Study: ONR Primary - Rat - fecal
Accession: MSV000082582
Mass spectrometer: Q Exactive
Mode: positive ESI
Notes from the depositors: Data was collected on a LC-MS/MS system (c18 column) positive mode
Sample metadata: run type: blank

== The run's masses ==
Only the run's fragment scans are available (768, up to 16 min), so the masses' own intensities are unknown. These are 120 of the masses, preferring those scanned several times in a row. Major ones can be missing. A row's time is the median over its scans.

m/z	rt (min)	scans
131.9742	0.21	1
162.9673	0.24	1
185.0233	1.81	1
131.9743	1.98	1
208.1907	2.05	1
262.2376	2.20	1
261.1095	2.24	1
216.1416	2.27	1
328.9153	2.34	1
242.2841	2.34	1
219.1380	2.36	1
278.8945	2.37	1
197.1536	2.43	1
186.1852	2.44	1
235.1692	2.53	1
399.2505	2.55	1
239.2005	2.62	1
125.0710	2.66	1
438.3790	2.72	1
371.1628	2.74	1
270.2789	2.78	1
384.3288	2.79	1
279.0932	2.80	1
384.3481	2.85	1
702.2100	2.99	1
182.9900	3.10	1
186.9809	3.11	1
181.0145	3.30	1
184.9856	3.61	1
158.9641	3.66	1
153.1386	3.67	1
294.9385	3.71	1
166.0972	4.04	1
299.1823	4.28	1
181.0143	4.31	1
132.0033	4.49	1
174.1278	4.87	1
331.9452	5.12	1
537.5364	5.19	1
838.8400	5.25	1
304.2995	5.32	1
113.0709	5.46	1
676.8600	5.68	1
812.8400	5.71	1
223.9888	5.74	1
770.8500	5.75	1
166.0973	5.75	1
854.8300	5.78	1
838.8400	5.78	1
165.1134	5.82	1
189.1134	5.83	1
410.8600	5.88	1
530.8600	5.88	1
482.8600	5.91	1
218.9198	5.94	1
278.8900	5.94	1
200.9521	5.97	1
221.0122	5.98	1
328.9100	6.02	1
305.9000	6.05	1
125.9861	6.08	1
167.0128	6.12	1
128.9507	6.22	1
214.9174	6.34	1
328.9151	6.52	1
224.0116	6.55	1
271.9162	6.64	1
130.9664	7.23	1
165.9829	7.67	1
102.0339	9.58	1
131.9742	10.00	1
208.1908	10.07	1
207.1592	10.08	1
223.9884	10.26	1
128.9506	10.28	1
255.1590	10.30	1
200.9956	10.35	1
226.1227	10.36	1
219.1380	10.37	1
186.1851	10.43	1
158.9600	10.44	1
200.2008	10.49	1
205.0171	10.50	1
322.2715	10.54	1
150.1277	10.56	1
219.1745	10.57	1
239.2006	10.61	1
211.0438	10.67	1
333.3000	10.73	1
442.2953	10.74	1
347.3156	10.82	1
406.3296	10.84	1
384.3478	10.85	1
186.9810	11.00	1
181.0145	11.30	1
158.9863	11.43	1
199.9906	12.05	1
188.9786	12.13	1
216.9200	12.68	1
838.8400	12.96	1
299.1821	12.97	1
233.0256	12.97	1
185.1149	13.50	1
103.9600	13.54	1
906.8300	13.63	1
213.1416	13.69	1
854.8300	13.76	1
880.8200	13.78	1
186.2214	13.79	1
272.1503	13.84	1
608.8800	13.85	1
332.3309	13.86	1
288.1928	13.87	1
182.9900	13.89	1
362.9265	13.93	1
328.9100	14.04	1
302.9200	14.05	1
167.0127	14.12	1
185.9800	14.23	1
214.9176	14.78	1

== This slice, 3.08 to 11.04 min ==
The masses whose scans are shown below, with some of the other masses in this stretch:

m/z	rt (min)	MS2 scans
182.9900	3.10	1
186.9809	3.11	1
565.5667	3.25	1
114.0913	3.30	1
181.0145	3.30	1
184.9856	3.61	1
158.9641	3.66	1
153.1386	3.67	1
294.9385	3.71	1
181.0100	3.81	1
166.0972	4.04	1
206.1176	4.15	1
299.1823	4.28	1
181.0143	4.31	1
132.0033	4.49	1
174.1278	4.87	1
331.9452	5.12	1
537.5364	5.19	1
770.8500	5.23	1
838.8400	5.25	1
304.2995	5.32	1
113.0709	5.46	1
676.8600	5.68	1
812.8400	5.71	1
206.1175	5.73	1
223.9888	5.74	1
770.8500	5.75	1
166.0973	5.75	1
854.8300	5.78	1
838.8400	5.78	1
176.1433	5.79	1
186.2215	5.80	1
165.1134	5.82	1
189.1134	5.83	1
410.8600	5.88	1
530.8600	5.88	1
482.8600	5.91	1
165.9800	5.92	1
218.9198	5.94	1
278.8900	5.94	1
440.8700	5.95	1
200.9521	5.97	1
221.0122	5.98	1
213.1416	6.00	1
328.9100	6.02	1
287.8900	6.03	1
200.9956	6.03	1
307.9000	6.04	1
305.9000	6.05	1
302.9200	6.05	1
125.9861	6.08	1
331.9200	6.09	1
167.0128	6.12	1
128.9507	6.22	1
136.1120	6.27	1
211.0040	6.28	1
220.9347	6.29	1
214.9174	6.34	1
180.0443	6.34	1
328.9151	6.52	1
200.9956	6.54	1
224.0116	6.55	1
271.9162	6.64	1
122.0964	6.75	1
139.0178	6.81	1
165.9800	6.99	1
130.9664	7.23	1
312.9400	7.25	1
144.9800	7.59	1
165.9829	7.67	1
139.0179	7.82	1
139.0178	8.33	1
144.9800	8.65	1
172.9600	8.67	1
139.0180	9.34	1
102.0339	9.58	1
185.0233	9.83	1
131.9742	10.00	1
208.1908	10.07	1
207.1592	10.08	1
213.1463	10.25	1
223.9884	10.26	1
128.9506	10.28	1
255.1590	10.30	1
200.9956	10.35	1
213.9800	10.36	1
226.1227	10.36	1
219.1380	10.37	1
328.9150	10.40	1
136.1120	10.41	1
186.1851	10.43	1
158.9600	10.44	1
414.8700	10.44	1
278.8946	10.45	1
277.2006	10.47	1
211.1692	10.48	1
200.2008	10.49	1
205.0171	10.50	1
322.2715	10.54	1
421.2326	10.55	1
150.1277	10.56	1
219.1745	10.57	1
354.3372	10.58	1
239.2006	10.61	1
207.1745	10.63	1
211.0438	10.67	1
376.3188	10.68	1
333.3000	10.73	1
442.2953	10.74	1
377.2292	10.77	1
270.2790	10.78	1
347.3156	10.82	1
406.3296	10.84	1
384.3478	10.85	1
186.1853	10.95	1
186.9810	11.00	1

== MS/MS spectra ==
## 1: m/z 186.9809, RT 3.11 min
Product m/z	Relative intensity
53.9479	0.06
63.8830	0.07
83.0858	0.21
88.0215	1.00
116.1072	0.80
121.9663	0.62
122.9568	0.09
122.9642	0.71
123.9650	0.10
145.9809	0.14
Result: Losses from the precursor: CH2O2 + H2O to 122.9642. No formula scored well. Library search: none.

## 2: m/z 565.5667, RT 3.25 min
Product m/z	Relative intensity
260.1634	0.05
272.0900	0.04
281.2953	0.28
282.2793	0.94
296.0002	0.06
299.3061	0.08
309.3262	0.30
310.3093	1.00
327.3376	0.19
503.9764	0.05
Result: Tentatively N-[2-(hexadecanoylamino)ethyl]octadecanamide, CCCCCCCCCCCCCCCCCC(=O)NCCNC(=O)CCCCCCCCCCCCCCC or a related isomer (C36H72N2O2, [M+H]+). Class: Fatty Acyls.
Candidates for C36H72N2O2 [M+H]+, with the chance of each:
- N-[2-(hexadecanoylamino)ethyl]octadecanamide, CCCCCCCCCCCCCCCCCC(=O)NCCNC(=O)CCCCCCCCCCCCCCC 42%
- something else 58%
Fragment ions:
- 327.3376 C20H43N2O+
- 310.3093 C20H40NO+
- 309.3262 C20H41N2+
- 299.3061 C18H39N2O+
- 282.2793 C18H36NO+
- 281.2953 C18H37N2+

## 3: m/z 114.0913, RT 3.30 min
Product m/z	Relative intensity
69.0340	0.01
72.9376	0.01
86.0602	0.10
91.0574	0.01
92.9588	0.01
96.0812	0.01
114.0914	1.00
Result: Ion C6H12NO+, likely [M+H]+ of C6H11NO; structure open.
Candidates for C6H11NO [M+H]+, with the chance of each:
- Caprolactam, OC1=NCCCCC1 38%
- something else 62%
Fragment ions:
- 114.0914 precursor
- 96.0812 C6H10N+ (H2O lost)
- 86.0602 C4H8NO+ (C2H4 lost)
- 69.0340 C4H5O+ (C2H7N lost)

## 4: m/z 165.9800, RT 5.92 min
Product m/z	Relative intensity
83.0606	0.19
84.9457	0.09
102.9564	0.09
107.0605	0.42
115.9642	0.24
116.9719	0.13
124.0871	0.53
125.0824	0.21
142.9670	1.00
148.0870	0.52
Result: Likely inorganic or metal-containing ion. A better scan would help confirm this.

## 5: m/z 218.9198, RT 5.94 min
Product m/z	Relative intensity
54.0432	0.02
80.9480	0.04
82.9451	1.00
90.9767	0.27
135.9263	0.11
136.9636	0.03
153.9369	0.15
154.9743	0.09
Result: Tentative composition C3HCl2F3NaO2+.
Candidates for C3HCl2F3O2 [M+Na]+, with the chance of each:
- dichloromethyl 2,2,2-trifluoroacetate, O=C(OC(Cl)Cl)C(F)(F)F 36%
- something else 64%
Fragment ions:
- 82.9451 CHCl2+ (C2F3NaO2 lost)

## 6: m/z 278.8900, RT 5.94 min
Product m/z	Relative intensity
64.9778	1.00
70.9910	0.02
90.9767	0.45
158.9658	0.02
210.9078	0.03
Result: Likely inorganic or metal-containing ion.

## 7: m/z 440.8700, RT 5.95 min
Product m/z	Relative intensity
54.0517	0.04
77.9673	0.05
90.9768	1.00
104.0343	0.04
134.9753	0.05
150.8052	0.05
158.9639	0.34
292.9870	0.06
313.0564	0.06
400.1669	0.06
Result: Likely inorganic or metal-containing ion.

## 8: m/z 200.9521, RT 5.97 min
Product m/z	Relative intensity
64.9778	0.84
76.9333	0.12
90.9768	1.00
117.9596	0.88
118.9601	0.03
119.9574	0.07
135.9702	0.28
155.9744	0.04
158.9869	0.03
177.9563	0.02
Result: Likely inorganic or metal-containing ion.

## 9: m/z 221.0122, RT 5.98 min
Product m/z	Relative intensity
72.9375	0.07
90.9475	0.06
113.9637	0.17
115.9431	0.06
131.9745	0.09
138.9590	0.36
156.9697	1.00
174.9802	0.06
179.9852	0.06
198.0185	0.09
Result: Likely inorganic or metal-containing ion.

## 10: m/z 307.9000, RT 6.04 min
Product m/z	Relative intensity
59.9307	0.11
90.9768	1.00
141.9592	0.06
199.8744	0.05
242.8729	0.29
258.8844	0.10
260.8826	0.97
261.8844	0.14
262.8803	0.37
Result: Likely inorganic or metal-containing ion.

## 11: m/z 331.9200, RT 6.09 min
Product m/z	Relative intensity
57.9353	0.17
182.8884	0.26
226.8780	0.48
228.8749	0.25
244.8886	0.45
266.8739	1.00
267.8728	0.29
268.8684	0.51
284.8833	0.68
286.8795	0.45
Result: Likely inorganic or metal-containing ion.

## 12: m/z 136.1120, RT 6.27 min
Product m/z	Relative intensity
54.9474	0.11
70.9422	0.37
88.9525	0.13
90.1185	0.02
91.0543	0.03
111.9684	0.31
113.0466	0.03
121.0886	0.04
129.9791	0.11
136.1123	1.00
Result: Tentative composition C9H14N+.

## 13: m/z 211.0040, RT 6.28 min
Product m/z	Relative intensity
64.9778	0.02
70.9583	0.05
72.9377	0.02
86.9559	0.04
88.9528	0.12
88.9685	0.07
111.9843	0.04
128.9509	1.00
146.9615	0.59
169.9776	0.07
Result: Likely inorganic or metal-containing ion.

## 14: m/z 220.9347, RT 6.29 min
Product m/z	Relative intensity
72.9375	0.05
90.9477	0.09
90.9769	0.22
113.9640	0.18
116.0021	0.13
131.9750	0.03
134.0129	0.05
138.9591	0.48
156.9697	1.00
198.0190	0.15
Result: Likely inorganic or metal-containing ion.

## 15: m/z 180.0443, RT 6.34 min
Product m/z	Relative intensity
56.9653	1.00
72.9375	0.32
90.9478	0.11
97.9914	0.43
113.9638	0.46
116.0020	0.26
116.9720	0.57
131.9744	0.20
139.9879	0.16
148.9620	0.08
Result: Likely calcium adduct ion: CaC6H10N3O+. A better scan would help confirm this.

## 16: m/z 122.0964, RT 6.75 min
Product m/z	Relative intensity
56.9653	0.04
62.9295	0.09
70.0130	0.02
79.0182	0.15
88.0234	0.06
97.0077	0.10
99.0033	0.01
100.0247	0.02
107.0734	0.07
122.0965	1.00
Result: Ion C8H12N+, likely [M+H]+ of C8H11N; structure open.

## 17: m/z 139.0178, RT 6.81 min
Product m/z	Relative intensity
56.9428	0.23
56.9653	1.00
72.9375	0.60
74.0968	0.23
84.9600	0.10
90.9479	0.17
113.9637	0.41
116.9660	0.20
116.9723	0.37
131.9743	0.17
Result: Likely inorganic or metal-containing ion.

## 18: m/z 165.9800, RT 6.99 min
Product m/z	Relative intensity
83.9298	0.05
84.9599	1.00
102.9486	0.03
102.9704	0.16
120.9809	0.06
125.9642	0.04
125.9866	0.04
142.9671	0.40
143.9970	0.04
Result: Likely inorganic or metal-containing ion.

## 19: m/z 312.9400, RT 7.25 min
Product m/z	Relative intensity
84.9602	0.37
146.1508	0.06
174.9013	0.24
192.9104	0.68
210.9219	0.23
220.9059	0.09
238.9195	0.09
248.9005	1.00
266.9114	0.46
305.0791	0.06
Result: Likely inorganic or metal-containing ion.

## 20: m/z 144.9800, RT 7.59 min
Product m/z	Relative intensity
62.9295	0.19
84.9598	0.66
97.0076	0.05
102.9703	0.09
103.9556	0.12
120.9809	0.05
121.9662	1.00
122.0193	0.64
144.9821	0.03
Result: Likely inorganic or metal-containing ion.

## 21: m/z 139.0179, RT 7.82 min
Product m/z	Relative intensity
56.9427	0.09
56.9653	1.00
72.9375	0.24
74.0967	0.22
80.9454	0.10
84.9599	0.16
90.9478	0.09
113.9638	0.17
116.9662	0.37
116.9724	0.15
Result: Likely inorganic or metal-containing ion.

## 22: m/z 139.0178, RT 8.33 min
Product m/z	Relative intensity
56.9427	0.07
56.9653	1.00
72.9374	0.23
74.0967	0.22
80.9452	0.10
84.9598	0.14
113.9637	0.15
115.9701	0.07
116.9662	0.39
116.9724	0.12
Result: Likely inorganic or metal-containing ion.

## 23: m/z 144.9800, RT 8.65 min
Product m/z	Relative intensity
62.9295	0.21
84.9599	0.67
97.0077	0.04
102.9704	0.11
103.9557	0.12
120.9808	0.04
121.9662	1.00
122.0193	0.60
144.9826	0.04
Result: Likely inorganic or metal-containing ion.

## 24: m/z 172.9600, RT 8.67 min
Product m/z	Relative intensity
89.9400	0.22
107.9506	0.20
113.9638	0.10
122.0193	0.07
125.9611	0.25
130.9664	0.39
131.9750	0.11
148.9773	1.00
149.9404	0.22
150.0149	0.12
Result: Likely inorganic or metal-containing ion.

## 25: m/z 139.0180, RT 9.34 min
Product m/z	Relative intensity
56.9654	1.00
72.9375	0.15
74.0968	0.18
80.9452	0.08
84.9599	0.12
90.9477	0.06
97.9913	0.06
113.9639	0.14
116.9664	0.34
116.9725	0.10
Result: Likely inorganic or metal-containing ion.

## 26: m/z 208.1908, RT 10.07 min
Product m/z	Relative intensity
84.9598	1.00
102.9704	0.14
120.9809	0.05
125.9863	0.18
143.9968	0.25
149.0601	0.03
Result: Tentative composition C10H26NO3+. The call may need more than this one scan. Much of the strong signal is not assigned to this ion.

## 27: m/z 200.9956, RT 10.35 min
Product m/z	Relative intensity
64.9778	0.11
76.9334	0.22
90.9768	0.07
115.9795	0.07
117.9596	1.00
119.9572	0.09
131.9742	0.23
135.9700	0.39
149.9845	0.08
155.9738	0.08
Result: Likely inorganic or metal-containing ion.

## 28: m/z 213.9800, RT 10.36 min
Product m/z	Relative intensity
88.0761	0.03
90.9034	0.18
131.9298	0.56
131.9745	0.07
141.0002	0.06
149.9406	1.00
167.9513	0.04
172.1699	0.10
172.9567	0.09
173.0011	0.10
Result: Likely inorganic or metal-containing ion.

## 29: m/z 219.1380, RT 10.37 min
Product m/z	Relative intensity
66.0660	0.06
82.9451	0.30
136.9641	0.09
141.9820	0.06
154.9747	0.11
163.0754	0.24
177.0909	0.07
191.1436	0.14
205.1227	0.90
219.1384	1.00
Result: Tentative composition C14H19O2+. The call may need more than this one scan.
Fragment ions:
- 219.1384 precursor
- 205.1227 C13H17O2+ (CH2 lost)
- 191.1436 C13H19O+ (CO lost)
- 177.0909 C11H13O2+ (C3H6 lost)
- 163.0754 C10H11O2+ (C4H8 lost)

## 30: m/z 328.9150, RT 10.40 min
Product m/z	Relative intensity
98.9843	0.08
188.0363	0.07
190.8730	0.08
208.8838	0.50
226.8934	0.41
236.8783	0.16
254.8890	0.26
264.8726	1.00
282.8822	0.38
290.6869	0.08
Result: Likely inorganic or metal-containing ion.

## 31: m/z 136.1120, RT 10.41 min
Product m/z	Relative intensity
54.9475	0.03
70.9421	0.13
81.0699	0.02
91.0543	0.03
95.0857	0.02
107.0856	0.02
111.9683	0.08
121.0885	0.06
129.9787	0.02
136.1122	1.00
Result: Ion formula C9H14N+; adduct and structure open.

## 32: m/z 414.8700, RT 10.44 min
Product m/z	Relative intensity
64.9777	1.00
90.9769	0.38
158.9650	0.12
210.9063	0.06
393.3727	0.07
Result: Likely inorganic or metal-containing ion.

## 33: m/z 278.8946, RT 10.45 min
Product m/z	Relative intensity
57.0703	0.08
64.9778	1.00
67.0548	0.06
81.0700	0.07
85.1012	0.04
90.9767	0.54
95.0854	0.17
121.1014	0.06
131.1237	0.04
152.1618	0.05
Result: No formula scored well. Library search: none.

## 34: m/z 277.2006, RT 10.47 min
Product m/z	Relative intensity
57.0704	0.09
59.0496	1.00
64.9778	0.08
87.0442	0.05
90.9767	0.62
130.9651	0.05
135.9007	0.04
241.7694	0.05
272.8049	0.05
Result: Tentative composition C14H29O5+. Another ion of the same compound would help confirm this.
Fragment ions:
- 87.0442 C4H7O2+ (C10H22O3 lost)
- 59.0496 C3H7O+
- 57.0704 C4H9+

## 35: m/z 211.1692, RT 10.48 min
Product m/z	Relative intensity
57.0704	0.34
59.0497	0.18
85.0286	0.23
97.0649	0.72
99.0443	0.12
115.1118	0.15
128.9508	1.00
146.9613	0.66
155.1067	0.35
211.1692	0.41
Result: Ion C13H23O2+, likely [M+H]+ of C13H22O2; structure open.
Fragment ions:
- 211.1692 precursor
- 155.1067 C9H15O2+ (C4H8 lost)
- 115.1118 C7H15O+ (C6H8O lost)
- 99.0443 C5H7O2+ (C8H16 lost)
- 97.0649 C6H9O+ (C7H14O lost)
- 85.0286 C4H5O2+ (C9H18 lost)
- 59.0497 C3H7O+ (C10H16O lost)
- 57.0704 C4H9+ (C9H14O2 lost)

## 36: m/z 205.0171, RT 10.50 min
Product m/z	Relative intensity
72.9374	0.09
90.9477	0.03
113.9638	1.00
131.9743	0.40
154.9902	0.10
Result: Likely inorganic or metal-containing ion.

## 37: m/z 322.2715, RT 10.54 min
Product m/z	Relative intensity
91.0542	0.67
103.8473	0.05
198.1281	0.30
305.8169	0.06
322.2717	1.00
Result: Tentative composition C18H37NNaO2+.
Fragment ions:
- 322.2717 precursor
- 91.0542 C7H7+

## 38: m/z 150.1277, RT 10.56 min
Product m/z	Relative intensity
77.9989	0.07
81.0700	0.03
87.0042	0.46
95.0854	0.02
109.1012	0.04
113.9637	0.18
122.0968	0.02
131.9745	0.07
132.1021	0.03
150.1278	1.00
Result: Tentative composition C10H16N+.

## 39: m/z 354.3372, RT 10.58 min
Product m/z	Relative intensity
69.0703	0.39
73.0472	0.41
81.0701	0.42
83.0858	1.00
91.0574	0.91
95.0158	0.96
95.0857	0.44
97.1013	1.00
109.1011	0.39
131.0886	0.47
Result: No formula scored well. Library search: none.

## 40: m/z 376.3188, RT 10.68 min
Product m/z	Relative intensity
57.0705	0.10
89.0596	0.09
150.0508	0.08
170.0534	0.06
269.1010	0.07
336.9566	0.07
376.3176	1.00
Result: Tentative composition C22H43NNaO2+. Another ion of the same compound would help confirm this.

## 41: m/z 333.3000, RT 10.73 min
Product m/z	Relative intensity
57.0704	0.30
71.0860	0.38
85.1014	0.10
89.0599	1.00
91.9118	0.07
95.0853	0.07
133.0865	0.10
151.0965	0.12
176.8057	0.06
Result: Tentatively 2-[2-(2-tridecoxyethoxy)ethoxy]ethanol, CCCCCCCCCCCCCOCCOCCOCCO or a related isomer (C19H40O4, [M+H]+). Class: Organooxygen compounds.
Candidates for C19H40O4 [M+H]+, with the chance of each:
- 2-[2-(2-tridecoxyethoxy)ethoxy]ethanol, CCCCCCCCCCCCCOCCOCCOCCO 37%
- 2-[2-[2-(11-methyldodecoxy)ethoxy]ethoxy]ethanol, CC(C)CCCCCCCCCCOCCOCCOCCO 4%
- something else 59%
Fragment ions:
- 151.0965 C6H15O4+ (C13H26 lost)
- 95.0853 C7H11+
- 85.1014 C6H13+
- 71.0860 C5H11+
- 57.0704 C4H9+

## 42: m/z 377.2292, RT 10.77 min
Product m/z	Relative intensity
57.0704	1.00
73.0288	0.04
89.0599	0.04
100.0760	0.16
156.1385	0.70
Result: Formula candidates: C17H33N2O7+, score 0.11. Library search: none.

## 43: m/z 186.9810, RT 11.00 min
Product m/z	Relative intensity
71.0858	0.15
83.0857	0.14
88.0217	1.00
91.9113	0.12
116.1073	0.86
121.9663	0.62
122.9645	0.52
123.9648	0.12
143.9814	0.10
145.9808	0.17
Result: Likely inorganic or metal-containing ion. A better scan would help confirm this.

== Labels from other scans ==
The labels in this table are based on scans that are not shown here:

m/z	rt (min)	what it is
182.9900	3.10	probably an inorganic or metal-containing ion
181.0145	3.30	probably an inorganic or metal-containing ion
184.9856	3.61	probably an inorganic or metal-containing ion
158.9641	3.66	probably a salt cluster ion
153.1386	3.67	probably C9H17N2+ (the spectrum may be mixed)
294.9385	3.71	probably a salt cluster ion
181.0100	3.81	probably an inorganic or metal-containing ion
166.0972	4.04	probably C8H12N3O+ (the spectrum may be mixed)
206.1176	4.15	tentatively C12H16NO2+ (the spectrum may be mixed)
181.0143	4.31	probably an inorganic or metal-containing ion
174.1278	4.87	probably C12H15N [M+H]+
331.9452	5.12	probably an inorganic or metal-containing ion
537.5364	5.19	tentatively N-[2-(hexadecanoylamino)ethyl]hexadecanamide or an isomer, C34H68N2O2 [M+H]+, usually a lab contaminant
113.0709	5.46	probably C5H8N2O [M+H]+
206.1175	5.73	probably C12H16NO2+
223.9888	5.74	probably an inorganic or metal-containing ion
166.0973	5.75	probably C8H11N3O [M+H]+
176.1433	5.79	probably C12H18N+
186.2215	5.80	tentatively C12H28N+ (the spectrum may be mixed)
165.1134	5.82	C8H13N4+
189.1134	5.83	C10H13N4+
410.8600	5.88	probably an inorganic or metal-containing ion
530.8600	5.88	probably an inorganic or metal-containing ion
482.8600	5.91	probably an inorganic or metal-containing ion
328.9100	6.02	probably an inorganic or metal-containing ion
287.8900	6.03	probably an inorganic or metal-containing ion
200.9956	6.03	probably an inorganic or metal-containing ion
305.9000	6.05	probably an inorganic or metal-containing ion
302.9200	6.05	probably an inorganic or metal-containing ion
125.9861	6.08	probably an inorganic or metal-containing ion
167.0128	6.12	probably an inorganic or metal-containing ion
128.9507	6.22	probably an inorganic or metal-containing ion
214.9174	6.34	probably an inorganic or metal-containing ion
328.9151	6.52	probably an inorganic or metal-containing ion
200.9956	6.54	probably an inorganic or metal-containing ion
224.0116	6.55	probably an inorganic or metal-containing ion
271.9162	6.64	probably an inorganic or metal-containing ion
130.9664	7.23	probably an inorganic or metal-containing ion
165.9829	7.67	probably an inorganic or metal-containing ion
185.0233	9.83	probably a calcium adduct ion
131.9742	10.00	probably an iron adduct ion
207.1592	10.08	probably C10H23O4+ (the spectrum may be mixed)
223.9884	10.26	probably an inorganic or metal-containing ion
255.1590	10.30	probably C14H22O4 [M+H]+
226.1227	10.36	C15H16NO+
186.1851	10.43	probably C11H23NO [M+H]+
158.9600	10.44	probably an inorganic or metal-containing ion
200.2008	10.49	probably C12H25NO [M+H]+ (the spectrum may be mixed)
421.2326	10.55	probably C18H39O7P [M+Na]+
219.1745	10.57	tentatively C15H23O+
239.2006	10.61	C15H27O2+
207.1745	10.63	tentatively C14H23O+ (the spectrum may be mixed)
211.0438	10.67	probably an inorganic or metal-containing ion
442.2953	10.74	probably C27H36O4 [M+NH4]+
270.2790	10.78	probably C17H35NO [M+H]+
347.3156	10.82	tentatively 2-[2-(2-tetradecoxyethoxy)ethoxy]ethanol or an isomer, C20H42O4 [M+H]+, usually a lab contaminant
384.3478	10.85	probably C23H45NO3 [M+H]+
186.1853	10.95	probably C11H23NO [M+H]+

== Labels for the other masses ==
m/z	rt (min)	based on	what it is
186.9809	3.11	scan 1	not assigned
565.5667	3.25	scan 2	tentatively N-[2-(hexadecanoylamino)ethyl]octadecanamide or an isomer, C36H72N2O2 [M+H]+, usually a lab contaminant
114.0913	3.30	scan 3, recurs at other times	probably C6H11NO [M+H]+ (perhaps background, or a peak's tail)
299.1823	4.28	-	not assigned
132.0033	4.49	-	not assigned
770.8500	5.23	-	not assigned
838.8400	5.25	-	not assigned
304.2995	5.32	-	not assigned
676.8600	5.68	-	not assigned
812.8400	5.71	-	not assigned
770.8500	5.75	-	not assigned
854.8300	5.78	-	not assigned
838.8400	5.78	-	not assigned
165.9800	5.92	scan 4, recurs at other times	probably an inorganic or metal-containing ion (perhaps background, or a peak's tail)
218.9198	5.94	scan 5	tentatively C3HCl2F3NaO2+
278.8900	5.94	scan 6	probably an inorganic or metal-containing ion
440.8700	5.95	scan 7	probably an inorganic or metal-containing ion
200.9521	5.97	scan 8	probably an inorganic or metal-containing ion
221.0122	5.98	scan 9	probably an inorganic or metal-containing ion
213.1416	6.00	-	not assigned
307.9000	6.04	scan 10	probably an inorganic or metal-containing ion
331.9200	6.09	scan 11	probably an inorganic or metal-containing ion
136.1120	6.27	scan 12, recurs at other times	tentatively C9H14N+ (perhaps background, or a peak's tail)
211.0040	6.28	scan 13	probably an inorganic or metal-containing ion
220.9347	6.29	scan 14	probably an inorganic or metal-containing ion
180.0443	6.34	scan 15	probably a calcium adduct ion
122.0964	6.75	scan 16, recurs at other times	probably C8H11N [M+H]+ (perhaps background, or a peak's tail)
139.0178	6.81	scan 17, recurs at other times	probably an inorganic or metal-containing ion (perhaps background, or a peak's tail)
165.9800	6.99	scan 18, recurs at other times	probably an inorganic or metal-containing ion (perhaps background, or a peak's tail)
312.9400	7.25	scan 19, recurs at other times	probably an inorganic or metal-containing ion (perhaps background, or a peak's tail)
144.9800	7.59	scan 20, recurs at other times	probably an inorganic or metal-containing ion (perhaps background, or a peak's tail)
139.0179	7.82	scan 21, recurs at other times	probably an inorganic or metal-containing ion (perhaps background, or a peak's tail)
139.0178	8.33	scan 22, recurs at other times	probably an inorganic or metal-containing ion (perhaps background, or a peak's tail)
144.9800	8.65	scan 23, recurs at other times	probably an inorganic or metal-containing ion (perhaps background, or a peak's tail)
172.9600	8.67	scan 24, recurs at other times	probably an inorganic or metal-containing ion (perhaps background, or a peak's tail)
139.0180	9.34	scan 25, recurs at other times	probably an inorganic or metal-containing ion (perhaps background, or a peak's tail)
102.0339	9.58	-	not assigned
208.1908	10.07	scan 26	tentatively C10H26NO3+ (the spectrum may be mixed)
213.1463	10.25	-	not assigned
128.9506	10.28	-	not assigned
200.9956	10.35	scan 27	probably an inorganic or metal-containing ion
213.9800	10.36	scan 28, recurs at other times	probably an inorganic or metal-containing ion (perhaps background, or a peak's tail)
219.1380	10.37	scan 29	tentatively C14H19O2+
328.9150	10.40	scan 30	probably an inorganic or metal-containing ion
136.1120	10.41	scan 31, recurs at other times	probably C9H14N+ (perhaps background, or a peak's tail)
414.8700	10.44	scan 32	probably an inorganic or metal-containing ion
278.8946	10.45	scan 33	not assigned
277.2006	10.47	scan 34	tentatively C14H29O5+
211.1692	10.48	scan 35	probably C13H22O2 [M+H]+
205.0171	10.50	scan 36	probably an inorganic or metal-containing ion
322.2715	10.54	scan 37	tentatively C18H37NNaO2+
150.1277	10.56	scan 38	tentatively C10H16N+
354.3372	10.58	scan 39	not assigned
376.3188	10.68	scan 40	tentatively C22H43NNaO2+
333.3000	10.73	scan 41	tentatively 2-[2-(2-tridecoxyethoxy)ethoxy]ethanol or an isomer, C19H40O4 [M+H]+, usually a lab contaminant
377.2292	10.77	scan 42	not assigned
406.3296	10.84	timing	probably [M+Na]+ of the molecule that gives 384.3478 (C23H45NO3)
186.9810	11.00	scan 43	probably an inorganic or metal-containing ion

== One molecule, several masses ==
- At 10.85 min, 2 masses probably come from one molecule, C23H45NO3: 384.3478 [M+H]+ and 406.3296 [M+Na]+.